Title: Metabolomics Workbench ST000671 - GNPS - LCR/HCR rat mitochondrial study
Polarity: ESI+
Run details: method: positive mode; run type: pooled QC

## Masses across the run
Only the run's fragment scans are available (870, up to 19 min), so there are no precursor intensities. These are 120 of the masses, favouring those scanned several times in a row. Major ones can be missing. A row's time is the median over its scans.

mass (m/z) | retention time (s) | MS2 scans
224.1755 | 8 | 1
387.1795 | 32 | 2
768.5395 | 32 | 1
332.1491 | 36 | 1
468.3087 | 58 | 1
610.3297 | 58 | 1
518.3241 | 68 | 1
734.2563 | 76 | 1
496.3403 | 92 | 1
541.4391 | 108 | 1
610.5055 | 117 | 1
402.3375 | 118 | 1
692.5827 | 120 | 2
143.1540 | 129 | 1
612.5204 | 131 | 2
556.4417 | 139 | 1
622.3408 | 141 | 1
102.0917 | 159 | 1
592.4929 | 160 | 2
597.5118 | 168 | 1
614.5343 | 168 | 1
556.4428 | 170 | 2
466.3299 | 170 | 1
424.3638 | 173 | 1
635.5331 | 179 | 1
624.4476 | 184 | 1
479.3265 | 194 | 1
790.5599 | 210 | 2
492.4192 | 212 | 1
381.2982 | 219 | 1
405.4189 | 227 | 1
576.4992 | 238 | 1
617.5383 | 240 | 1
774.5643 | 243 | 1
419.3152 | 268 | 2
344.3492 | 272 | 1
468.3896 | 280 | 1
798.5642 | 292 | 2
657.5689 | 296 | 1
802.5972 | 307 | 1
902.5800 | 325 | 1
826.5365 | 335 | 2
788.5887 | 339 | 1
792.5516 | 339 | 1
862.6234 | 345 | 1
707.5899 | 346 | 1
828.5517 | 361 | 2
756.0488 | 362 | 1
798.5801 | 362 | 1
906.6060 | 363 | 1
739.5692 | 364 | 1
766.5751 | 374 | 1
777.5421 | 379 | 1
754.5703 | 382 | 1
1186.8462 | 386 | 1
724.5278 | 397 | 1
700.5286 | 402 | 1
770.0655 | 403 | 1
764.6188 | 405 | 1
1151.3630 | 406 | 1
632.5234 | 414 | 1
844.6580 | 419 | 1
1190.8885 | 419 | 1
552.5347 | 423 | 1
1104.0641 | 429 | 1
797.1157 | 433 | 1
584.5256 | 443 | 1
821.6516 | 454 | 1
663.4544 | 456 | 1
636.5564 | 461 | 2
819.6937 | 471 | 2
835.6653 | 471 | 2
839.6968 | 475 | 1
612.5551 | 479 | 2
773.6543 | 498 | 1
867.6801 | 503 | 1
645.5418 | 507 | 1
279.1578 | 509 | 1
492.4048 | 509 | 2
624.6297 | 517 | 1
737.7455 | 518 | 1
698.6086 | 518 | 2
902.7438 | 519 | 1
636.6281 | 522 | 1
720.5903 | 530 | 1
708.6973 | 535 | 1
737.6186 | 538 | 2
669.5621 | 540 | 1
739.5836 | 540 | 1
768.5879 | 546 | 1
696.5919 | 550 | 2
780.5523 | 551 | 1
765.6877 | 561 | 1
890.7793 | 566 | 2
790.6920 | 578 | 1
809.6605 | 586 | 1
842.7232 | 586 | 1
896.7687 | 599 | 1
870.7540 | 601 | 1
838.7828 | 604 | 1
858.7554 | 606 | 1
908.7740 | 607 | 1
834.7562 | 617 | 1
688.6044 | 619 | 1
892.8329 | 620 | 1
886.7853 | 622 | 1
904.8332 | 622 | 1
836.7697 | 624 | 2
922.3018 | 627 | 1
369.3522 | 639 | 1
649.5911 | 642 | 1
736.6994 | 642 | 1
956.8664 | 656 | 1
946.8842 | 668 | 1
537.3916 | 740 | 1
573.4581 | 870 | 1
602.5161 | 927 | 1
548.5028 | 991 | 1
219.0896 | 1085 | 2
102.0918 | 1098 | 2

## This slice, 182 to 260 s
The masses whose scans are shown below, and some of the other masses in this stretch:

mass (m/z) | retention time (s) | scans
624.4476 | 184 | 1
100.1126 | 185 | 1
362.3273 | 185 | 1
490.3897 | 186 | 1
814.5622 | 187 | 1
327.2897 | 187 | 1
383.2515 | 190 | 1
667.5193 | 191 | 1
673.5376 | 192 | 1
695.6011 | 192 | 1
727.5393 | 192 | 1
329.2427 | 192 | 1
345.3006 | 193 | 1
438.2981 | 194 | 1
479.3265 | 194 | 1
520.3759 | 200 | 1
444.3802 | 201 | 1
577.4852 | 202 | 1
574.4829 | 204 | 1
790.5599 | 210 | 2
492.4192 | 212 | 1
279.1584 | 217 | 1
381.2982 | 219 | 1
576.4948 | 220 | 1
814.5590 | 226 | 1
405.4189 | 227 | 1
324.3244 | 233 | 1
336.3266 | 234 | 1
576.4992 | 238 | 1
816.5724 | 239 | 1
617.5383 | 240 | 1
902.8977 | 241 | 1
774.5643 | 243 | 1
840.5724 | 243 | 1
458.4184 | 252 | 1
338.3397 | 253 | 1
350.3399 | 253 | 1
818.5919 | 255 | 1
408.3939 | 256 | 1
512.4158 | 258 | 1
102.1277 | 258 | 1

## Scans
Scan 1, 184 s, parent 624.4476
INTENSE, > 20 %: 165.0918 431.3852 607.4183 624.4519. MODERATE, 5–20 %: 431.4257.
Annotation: C35H62NO8+; most likely C35H58O8 as [M+NH4]+. No structure assigned.

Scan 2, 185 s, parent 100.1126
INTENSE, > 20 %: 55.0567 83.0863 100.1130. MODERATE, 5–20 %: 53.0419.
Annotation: Composition C6H14N+; not identified further.

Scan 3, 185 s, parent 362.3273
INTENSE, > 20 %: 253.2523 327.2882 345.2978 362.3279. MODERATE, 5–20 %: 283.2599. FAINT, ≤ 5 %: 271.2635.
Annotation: Likely the lipid MG 17:0 (C20H40O4, [M+NH4]+).
Peak formulas, by exact mass:
- 253.2523 C17H33O+
- 271.2635 C17H35O2+ loss of C3H9NO2
- 327.2882 C20H39O3+ loss of H2O + NH3
- 362.3279 precursor

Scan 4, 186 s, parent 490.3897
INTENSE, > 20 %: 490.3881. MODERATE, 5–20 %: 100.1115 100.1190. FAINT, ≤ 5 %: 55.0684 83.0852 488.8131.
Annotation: Ion formula probably C30H52NO4+.
Peak formulas, by exact mass:
- 83.0852 C6H11+
- 100.1115 C6H14N+
- 490.3881 precursor

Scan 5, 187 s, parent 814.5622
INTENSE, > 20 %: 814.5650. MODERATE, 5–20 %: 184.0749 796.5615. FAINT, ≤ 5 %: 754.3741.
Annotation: Ion formula probably C44H81NO10P+.
Peak formulas, by exact mass:
- 184.0749 C12H10NO+
- 814.5650 precursor

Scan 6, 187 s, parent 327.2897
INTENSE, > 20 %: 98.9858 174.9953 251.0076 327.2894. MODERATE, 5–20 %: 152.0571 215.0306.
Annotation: Ion formula probably C20H39O3+. This ion alone may not settle the call.

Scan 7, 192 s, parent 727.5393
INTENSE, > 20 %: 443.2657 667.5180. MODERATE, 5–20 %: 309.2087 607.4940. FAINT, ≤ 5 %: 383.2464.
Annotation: Mass differences fit C2H4O2 to 667.5180. Ranked ion formulas (unconfirmed): C40H76N2O7P+, score 0.24. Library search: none.

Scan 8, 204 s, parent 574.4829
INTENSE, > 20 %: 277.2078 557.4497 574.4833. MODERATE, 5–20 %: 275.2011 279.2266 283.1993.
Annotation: Composition C36H64NO4+; not identified further. This scan alone may not settle the call.

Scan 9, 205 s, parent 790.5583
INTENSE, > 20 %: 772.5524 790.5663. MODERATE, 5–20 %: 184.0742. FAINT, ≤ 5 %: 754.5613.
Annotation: Ion formula probably C42H81NO10P+. Likely class: Glycerophospholipids. This scan alone may not settle the call.
Peak formulas, by exact mass:
- 184.0742 C5H15NO4P+
- 772.5524 C42H79NO9P+ loss of H2O
- 790.5663 precursor

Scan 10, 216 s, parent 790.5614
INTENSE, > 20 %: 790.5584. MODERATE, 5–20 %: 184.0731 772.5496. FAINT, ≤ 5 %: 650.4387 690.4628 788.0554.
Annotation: Ion formula probably C42H81NO10P+.
Peak formulas, by exact mass:
- 184.0731 C5H15NO4P+
- 650.4387 C33H65NO9P+ loss of C9H16O
- 772.5496 C42H79NO9P+ loss of H2O
- 790.5584 precursor

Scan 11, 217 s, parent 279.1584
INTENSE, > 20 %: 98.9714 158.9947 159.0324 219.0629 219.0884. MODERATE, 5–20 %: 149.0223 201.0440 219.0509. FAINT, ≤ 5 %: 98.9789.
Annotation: Likely calcium adduct ion: CaC10H27N2O4+.

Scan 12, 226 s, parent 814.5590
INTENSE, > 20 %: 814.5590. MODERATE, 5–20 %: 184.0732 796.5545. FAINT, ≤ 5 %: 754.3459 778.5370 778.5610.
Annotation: Ion formula probably C44H81NO10P+. Likely class: Glycerophospholipids.
Peak formulas, by exact mass:
- 184.0732 C5H15NO4P+
- 778.5370 C44H77NO8P+ loss of 2 H2O
- 796.5545 C44H79NO9P+ loss of H2O
- 814.5590 precursor

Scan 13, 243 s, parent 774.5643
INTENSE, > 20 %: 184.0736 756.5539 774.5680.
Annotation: Tentatively the lipid PS O-36:2 (C42H80NO9P, [M+H]+).
Peak formulas, by exact mass:
- 184.0736 C5H15NO4P+
- 756.5539 C42H79NO8P+ loss of H2O
- 774.5680 precursor

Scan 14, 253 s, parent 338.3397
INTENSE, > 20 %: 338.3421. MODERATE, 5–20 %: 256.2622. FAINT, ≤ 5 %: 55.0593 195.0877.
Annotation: Ion formula probably C22H44NO+. This scan alone may not settle the call.

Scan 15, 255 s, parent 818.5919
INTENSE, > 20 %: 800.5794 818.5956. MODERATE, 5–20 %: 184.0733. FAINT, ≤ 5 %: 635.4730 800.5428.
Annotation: Tentatively the lipid PC 36:2;O2 (C44H84NO10P, [M+H]+).
Peak formulas, by exact mass:
- 184.0733 C5H15NO4P+
- 800.5794 C44H83NO9P+ loss of H2O
- 818.5956 precursor

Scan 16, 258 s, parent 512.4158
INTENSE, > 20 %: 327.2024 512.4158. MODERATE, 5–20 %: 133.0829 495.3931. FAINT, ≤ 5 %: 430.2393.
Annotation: C26H58NO8+; most likely C26H54O8 as [M+NH4]+. No structure assigned. Likely class: Organooxygen compounds.
Candidates for C26H54O8 [M+NH4]+, with the chance of each:
- Dodecylheptaglycol, CCCCCCCCCCCCOCCOCCOCCOCCOCCOCCOCCO, p=0.14
- CCCCCCCCCCC(C)OCCOCCOCCOCCOCCOCCOCCO (in silico), p=0.07
- CCCCCCCC(CCCC)OCCOCCOCCOCCOCCOCCOCCO, p=0.06
- something else, p=0.73
Peak formulas, by exact mass:
- 327.2024 C14H31O8+ loss of C12H27N
- 495.3931 C26H55O8+ loss of NH3
- 512.4158 precursor

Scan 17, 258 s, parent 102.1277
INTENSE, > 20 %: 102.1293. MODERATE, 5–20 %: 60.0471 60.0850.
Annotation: Ion formula probably C6H16N+.

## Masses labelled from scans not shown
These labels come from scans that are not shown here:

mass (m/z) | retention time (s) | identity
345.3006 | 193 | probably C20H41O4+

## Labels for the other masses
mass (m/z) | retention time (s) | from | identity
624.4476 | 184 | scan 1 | probably C35H58O8 [M+NH4]+
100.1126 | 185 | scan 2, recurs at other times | probably C6H14N+ (perhaps background, or a peak's tail)
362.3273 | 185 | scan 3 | likely MG 17:0, C20H40O4 [M+NH4]+
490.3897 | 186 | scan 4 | tentatively C30H52NO4+
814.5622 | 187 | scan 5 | tentatively C44H81NO10P+
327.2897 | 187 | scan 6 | tentatively C20H39O3+
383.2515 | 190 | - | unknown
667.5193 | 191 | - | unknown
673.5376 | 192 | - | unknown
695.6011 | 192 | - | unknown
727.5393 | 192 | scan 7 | unknown
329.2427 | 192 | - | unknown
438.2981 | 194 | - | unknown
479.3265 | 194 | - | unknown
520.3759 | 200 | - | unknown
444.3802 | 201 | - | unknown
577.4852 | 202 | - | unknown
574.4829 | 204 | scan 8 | probably C36H64NO4+
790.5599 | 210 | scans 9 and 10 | tentatively C42H81NO10P+
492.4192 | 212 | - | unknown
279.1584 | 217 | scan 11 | probably a calcium adduct ion
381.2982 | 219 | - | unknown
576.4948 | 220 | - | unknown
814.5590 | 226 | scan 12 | tentatively C44H81NO10P+
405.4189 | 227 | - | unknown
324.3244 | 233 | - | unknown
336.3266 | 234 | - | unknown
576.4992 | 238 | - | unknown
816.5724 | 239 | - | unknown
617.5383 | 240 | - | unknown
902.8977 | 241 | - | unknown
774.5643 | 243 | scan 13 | tentatively PS O-36:2, C42H80NO9P [M+H]+
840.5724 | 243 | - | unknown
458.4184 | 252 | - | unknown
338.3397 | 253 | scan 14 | tentatively C22H44NO+
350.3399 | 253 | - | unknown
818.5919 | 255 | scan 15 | tentatively PC 36:2;O2, C44H84NO10P [M+H]+
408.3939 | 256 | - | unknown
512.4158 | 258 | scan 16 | probably C26H54O8 [M+NH4]+
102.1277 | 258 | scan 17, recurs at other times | tentatively C6H16N+ (perhaps background, or a peak's tail)